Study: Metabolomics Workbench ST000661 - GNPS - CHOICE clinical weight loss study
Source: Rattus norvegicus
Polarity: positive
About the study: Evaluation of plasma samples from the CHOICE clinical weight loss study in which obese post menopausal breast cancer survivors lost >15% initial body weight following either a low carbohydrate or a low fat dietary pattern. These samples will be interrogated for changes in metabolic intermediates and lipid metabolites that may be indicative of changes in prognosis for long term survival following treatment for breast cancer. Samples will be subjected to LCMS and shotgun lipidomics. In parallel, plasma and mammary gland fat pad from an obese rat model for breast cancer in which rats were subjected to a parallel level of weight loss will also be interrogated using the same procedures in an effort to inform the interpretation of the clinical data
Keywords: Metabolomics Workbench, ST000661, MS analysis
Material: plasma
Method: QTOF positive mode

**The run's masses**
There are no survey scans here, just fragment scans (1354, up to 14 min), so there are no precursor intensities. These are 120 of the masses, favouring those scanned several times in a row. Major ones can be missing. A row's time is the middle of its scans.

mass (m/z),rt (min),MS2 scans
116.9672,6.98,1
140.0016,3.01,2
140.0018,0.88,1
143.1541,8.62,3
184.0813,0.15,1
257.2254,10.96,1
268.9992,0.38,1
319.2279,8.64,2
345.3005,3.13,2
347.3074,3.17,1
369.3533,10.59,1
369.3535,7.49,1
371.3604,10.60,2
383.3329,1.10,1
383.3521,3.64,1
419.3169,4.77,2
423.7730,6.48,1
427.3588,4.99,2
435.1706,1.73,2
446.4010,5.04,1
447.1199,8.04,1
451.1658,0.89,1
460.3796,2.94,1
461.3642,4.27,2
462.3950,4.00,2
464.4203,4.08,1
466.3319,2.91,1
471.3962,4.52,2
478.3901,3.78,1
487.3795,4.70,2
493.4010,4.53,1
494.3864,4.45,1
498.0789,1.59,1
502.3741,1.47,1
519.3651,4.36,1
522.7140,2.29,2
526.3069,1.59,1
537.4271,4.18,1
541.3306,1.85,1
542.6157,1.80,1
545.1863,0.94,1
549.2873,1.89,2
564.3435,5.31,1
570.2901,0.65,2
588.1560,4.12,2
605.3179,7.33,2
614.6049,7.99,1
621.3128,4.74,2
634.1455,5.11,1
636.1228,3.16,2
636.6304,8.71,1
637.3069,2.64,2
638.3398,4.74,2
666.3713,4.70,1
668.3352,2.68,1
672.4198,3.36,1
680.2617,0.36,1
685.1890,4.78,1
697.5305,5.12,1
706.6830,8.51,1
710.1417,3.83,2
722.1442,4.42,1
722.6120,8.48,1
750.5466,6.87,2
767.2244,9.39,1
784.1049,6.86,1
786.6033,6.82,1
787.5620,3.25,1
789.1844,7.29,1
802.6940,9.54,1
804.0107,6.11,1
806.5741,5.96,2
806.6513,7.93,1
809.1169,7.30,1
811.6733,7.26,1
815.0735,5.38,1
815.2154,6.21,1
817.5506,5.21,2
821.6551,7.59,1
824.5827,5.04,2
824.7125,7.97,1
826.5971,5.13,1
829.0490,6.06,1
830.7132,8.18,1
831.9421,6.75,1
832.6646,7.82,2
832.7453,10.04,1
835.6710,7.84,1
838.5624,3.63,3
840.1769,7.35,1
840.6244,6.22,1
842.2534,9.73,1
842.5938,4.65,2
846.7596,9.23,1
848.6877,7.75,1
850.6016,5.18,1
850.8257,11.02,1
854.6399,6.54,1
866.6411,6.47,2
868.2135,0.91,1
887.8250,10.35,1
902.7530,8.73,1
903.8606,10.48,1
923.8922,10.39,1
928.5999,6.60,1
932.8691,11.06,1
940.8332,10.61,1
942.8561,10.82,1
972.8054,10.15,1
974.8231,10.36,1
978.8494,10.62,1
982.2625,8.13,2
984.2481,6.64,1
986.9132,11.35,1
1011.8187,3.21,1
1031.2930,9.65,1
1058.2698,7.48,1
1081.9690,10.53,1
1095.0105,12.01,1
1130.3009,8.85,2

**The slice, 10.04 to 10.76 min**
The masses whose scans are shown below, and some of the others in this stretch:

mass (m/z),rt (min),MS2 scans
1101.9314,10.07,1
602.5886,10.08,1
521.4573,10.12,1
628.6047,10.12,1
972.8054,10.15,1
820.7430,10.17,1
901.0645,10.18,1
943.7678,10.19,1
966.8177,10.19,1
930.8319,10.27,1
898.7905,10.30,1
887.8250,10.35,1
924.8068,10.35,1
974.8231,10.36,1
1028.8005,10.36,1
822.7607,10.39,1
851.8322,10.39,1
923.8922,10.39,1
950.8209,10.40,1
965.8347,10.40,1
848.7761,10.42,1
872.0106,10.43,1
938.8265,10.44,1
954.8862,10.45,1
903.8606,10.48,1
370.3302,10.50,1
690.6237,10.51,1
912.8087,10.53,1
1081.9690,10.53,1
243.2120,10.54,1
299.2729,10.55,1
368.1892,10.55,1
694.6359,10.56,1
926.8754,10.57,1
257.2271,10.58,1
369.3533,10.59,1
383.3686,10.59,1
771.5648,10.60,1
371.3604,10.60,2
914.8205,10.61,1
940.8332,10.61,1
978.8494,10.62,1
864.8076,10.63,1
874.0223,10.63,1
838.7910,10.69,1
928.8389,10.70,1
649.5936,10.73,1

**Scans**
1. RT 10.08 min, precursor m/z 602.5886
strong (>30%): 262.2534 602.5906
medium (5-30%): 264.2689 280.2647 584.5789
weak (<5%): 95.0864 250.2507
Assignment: Composition C40H76NO2+; not identified further. Confidence 1.00. Likely class: Fatty Acyls.
Fragment ions:
  m/z 262.2534 C18H32N+
  m/z 264.2689 C18H34N+
  m/z 280.2647 C18H34NO+
  m/z 584.5789 C40H74NO+
  m/z 602.5906 precursor

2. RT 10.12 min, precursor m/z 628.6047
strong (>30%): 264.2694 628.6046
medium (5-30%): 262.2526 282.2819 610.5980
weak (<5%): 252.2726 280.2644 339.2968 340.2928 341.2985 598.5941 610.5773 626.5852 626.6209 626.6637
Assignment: [M+H-H2O]+ of Cer 42:3;O2, C42H79NO3 (rule-based lipid annotation).
Fragment ions:
  m/z 262.2526 C18H32N+
  m/z 264.2694 C18H34N+
  m/z 280.2644 C18H34NO+
  m/z 282.2819 C18H36NO+
  m/z 598.5941 C41H76NO+
  m/z 610.5980 C42H76NO+
  m/z 628.6046 precursor

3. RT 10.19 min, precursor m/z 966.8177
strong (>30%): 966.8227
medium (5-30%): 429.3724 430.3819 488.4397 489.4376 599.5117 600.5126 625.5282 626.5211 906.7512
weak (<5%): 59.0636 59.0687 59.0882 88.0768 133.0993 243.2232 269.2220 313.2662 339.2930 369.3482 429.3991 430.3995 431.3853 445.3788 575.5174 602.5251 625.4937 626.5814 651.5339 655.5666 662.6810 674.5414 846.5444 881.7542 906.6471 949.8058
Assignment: By mass alone: 88.0768 C4H10NO+. No formula scored well. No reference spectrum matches.

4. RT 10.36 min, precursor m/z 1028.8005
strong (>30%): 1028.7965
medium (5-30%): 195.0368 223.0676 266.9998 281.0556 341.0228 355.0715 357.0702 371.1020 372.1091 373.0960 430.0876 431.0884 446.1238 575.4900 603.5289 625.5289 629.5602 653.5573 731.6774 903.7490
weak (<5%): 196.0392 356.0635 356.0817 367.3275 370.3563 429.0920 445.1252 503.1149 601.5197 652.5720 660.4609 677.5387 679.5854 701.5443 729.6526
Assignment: Best ion formula, uncertain: C63H107NNaO8+. Another ion of the same compound would help confirm this. Confidence 0.66.
Fragment ions:
  m/z 281.0556 C12H11NO7+•
  m/z 371.1020 C19H17NO7+•
  m/z 575.4900 C33H67O7+
  m/z 652.5720 C43H74NO3+
  m/z 701.5443 C46H71NO4+•
  m/z 1028.7965 precursor

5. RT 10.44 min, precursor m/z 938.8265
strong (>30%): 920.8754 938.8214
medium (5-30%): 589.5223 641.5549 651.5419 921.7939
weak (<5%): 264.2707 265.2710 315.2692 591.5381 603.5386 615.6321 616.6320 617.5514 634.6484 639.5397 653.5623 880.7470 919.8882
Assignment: Composition C60H108NO6+; not identified further. Confidence 0.99. Likely class: Glycerolipids.
Fragment ions:
  m/z 264.2707 C18H34N+
  m/z 315.2692 C22H35O+
  m/z 589.5223 C38H69O4+
  m/z 591.5381 C38H71O4+
  m/z 603.5386 C39H71O4+
  m/z 617.5514 C40H73O4+
  m/z 634.6484 C42H84NO2+
  m/z 639.5397 C42H71O4+
  m/z 641.5549 C42H73O4+
  m/z 651.5419 C39H73NO6+•
  m/z 880.7470 C56H98NO6+
  m/z 921.7939 C60H105O6+
  m/z 938.8214 precursor

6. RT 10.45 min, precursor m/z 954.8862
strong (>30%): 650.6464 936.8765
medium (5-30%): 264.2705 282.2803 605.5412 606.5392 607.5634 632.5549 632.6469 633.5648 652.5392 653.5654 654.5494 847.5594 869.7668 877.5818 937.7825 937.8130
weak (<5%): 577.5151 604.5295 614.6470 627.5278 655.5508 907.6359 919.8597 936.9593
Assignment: Best ion formula, uncertain: C62H116NO5+. Confidence 0.58.
Candidates for C62H115NO5 [M+H]+, with the chance of each:
  CCCCCCCCC=CCCCCCCCC(=O)OCCCCCCCCCCCC=CCC=CCCCCCCCCCC(=O)NC(CO)C(O)C=CCCCCCCCCCCCCC: 0.15
  CCCCCCCCC=CCCCCCCCCCCCC(=O)OCCCCCC=CC=CCCCCCCCCCCCCC(=O)NC(CO)C(O)C=CCCCCCCCCCCCCC: 0.03
  other: 0.82
Fragment ions:
  m/z 264.2705 C18H34N+
  m/z 282.2803 C18H36NO+
  m/z 604.5295 C38H70NO4+
  m/z 605.5412 C38H71NO4+•
  m/z 607.5634 C39H75O4+
  m/z 650.6464 C42H84NO3+
  m/z 936.8765 C62H114NO4+

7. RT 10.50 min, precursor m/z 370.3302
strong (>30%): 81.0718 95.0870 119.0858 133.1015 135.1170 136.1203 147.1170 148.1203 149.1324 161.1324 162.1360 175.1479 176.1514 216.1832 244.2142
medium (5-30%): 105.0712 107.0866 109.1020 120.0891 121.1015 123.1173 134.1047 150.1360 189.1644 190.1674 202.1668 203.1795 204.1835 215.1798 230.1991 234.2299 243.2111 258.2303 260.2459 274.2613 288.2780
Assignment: By mass alone: 161.1324 C12H17+, 149.1324 C11H17+, 147.1170 C11H15+, 135.1170 C10H15+, 133.1015 C10H13+, 123.1173 C9H15+, 121.1015 C9H13+, 119.0858 C9H11+, 109.1020 C8H13+, 107.0866 C8H11+, 105.0712 C8H9+, 95.0870 C7H11+. No formula scored well. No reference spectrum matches.

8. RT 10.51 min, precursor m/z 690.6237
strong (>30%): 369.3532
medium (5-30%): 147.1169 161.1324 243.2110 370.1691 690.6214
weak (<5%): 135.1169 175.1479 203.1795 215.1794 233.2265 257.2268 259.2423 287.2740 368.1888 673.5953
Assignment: CE 20:4, C47H76O2, [M+NH4]+; cholesteryl ester by its class-specific fragments. Double-bond position and branching are not determined.
Fragment ions:
  m/z 135.1169 C10H15+
  m/z 147.1169 C11H15+
  m/z 161.1324 C12H17+
  m/z 175.1479 C13H19+
  m/z 243.2110 C18H27+
  m/z 369.3532 C27H45+
  m/z 690.6214 precursor

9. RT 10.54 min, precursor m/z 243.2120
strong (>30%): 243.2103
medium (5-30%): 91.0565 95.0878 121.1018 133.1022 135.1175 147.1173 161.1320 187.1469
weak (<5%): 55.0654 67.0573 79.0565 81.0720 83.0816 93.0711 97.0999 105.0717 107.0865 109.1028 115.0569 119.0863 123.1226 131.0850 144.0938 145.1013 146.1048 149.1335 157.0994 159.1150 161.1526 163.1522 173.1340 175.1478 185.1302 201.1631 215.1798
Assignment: Composition C18H27+; not identified further. Confidence 1.00.
Fragment ions:
  m/z 93.0711 C7H9+
  m/z 107.0865 C8H11+
  m/z 119.0863 C9H11+
  m/z 121.1018 C9H13+
  m/z 131.0850 C10H11+
  m/z 133.1022 C10H13+
  m/z 135.1175 C10H15+
  m/z 145.1013 C11H13+
  m/z 147.1173 C11H15+
  m/z 149.1335 C11H17+
  m/z 161.1320 C12H17+
  m/z 173.1340 C13H17+
  m/z 175.1478 C13H19+
  m/z 201.1631 C15H21+
  m/z 215.1798 C16H23+
  m/z 243.2103 precursor

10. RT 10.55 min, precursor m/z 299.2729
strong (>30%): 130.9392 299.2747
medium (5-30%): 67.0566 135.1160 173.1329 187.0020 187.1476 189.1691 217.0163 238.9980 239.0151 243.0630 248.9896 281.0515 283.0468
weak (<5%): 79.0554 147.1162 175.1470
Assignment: By mass alone: 173.1329 C13H17+, 79.0554 C6H7+. No formula scored well. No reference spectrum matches.

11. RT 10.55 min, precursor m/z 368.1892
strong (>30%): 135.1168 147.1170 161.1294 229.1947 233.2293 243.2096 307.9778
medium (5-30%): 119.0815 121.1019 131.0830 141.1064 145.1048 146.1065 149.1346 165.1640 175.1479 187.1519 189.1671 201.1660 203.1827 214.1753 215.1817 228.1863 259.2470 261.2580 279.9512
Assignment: Best ion formula, uncertain: C22H26NO4+. A better scan would help confirm this. Much of the strong signal is not assigned to this ion.

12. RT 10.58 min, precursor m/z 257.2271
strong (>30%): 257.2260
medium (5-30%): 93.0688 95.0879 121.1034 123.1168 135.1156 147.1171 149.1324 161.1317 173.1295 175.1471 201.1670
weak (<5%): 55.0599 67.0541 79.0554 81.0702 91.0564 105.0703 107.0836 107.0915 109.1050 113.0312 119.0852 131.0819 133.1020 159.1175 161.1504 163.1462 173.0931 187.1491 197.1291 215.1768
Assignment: Composition C19H29+; not identified further. A better scan would help confirm this.

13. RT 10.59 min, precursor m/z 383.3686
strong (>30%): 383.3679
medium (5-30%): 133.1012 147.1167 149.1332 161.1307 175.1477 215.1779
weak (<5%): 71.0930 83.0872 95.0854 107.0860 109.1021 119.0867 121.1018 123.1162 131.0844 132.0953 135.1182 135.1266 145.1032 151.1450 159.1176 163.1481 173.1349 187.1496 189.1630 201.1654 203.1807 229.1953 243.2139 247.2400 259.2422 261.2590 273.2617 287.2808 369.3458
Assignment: Best ion formula, uncertain: C28H47+. Confidence 0.88. Likely class: Steroids and steroid derivatives.
Candidates, with the chance of each:
  Campesterol, CC(C)C(C)CCC(C)C1CCC2C3CC=C4CC(O)CCC4(C)C3CCC12C as [M+H-H2O]+: 0.10
  6alpha-hydroxycampestanol, CC(C)C(C)CCC(C)C1CCC2C3CC(O)C4CC(O)CCC4(C)C3CCC12C as [M+H-2H2O]+: 0.10
  C=C1CCC2(C)C(=CCC3C2CCC2(C)C(C(C)CCCC(C)C)CCC32)C1 as [M+H]+: 0.05
  CC(C)CCCCC(C)C1CCC2C3CC=C4CC(O)CCC4(C)C3CCC12C as [M+H-H2O]+ (in silico): 0.04
  CC(CCCC(C)(C)C)C1CCC2C3CC=C4CC(O)CCC4(C)C3CCC12C as [M+H-H2O]+: 0.04
  other: 0.67
Fragment ions:
  m/z 95.0854 C7H11+
  m/z 107.0860 C8H11+
  m/z 109.1021 C8H13+
  m/z 119.0867 C9H11+
  m/z 121.1018 C9H13+
  m/z 123.1162 C9H15+
  m/z 133.1012 C10H13+
  m/z 135.1182 C10H15+
  m/z 147.1167 C11H15+
  m/z 149.1332 C11H17+
  m/z 159.1176 C12H15+
  m/z 163.1481 C12H19+
  m/z 175.1477 C13H19+
  m/z 187.1496 C14H19+
  m/z 189.1630 C14H21+
  m/z 201.1654 C15H21+
  m/z 203.1807 C15H23+
  m/z 229.1953 C17H25+
  m/z 259.2422 C19H31+
  m/z 261.2590 C19H33+
  m/z 383.3679 precursor

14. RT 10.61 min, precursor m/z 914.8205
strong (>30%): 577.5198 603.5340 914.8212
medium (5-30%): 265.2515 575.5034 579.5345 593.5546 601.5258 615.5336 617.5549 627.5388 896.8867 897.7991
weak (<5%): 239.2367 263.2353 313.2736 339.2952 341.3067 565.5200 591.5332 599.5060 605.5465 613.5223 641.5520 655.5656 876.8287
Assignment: Composition C58H108NO6+; not identified further. Confidence 0.95.
Fragment ions:
  m/z 239.2367 C16H31O+
  m/z 265.2515 C18H33O+
  m/z 313.2736 C19H37O3+
  m/z 565.5200 C36H69O4+
  m/z 575.5034 C37H67O4+
  m/z 577.5198 C37H69O4+
  m/z 579.5345 C37H71O4+
  m/z 591.5332 C38H71O4+
  m/z 599.5060 C39H67O4+
  m/z 603.5340 C39H71O4+
  m/z 613.5223 C40H69O4+
  m/z 615.5336 C40H71O4+
  m/z 617.5549 C40H73O4+
  m/z 627.5388 C41H71O4+
  m/z 641.5520 C42H73O4+
  m/z 655.5656 C43H75O4+
  m/z 897.7991 C58H105O6+
  m/z 914.8212 precursor

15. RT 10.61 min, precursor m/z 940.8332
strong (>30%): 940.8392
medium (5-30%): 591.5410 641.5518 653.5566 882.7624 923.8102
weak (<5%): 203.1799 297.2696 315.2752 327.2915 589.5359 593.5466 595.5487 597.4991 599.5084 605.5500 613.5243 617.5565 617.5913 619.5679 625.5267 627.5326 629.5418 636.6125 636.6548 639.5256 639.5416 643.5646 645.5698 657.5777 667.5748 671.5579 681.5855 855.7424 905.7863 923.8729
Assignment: Composition C60H110NO6+; not identified further. Confidence 0.98.
Fragment ions:
  m/z 203.1799 C15H23+
  m/z 327.2915 C20H39O3+
  m/z 591.5410 C41H69NO+•
  m/z 595.5487 C41H71O2+
  m/z 599.5084 C39H67O4+
  m/z 605.5500 C39H73O4+
  m/z 613.5243 C40H69O4+
  m/z 617.5565 C40H73O4+
  m/z 619.5679 C40H75O4+
  m/z 627.5326 C41H71O4+
  m/z 636.6125 C44H78NO+
  m/z 641.5518 C42H73O4+
  m/z 643.5646 C42H75O4+
  m/z 653.5566 C43H73O4+
  m/z 671.5579 C43H75O5+
  m/z 681.5855 C45H77O4+
  m/z 855.7424 C55H99O6+
  m/z 882.7624 C56H100NO6+
  m/z 923.8102 C60H107O6+
  m/z 940.8392 precursor

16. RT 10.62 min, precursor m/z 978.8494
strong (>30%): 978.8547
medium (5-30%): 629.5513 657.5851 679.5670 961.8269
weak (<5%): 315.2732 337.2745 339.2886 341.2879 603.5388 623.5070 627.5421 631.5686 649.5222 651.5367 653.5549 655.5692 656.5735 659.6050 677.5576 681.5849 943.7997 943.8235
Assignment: Composition C63H112NO6+; not identified further. Confidence 0.98. Likely class: Glycerolipids.
Fragment ions:
  m/z 337.2745 C21H37O3+
  m/z 339.2886 C21H39O3+
  m/z 623.5070 C41H67O4+
  m/z 629.5513 C41H73O4+
  m/z 631.5686 C41H75O4+
  m/z 649.5222 C43H69O4+
  m/z 651.5367 C43H71O4+
  m/z 653.5549 C43H73O4+
  m/z 655.5692 C43H75O4+
  m/z 657.5851 C43H77O4+
  m/z 677.5576 C41H75NO6+•
  m/z 679.5670 C45H75O4+
  m/z 681.5849 C45H77O4+
  m/z 961.8269 C63H109O6+
  m/z 978.8547 precursor

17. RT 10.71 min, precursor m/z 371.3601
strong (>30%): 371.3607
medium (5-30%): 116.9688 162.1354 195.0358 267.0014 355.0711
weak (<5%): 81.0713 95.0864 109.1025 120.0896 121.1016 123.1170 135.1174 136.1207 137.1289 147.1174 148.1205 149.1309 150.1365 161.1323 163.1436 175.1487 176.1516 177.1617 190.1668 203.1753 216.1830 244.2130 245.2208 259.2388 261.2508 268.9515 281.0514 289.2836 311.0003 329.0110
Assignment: By mass alone: 163.1436 C7H19N2O2+, 147.1174 C11H15+, 135.1174 C10H15+, 123.1170 C9H15+, 121.1016 C9H13+, 109.1025 C8H13+, 95.0864 C7H11+, 81.0713 C6H9+. No formula scored well. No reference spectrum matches.

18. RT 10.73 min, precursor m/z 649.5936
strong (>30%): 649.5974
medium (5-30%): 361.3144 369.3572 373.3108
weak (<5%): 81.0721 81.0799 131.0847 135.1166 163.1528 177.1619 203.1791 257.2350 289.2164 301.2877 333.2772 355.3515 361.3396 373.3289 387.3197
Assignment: Composition C45H77O2+; not identified further. A better scan would help confirm this.

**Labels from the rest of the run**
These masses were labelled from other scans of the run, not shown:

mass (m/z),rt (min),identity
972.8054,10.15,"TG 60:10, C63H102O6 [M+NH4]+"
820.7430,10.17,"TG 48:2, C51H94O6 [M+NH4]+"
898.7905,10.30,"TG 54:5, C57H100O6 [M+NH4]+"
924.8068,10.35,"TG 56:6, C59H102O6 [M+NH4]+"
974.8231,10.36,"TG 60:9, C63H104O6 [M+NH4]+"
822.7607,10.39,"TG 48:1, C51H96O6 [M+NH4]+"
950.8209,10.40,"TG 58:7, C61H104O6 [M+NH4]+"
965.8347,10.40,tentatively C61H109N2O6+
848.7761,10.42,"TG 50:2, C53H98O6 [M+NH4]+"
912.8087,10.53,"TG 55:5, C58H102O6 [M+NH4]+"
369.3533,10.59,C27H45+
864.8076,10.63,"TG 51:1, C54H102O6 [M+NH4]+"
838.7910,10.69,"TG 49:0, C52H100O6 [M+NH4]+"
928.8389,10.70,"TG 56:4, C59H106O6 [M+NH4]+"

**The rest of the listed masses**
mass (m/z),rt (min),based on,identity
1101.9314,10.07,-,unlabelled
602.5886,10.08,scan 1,C40H76NO2+
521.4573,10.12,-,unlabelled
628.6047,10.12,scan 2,"Cer 42:3;O2, C42H79NO3 [M+H-H2O]+"
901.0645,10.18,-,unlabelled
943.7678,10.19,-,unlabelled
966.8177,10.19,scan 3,unlabelled
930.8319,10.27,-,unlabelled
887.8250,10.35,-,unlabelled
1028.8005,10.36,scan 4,tentatively C63H107NNaO8+
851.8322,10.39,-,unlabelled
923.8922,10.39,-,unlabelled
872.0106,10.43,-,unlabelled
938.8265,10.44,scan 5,C60H108NO6+
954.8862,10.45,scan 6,tentatively C62H116NO5+
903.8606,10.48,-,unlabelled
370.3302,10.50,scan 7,unlabelled
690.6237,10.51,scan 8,"CE 20:4, C47H76O2 [M+NH4]+"
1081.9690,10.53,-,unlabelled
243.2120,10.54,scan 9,C18H27+
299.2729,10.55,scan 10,unlabelled
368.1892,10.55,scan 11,tentatively C22H26NO4+ (the spectrum may be mixed)
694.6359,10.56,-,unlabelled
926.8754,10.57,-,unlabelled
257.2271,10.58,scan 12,probably C19H29+
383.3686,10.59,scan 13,tentatively C28H47+
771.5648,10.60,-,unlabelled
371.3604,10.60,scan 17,unlabelled
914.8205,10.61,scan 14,C58H108NO6+
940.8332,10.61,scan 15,C60H110NO6+
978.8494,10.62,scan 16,C63H112NO6+
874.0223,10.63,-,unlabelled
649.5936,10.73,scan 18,probably C45H77O2+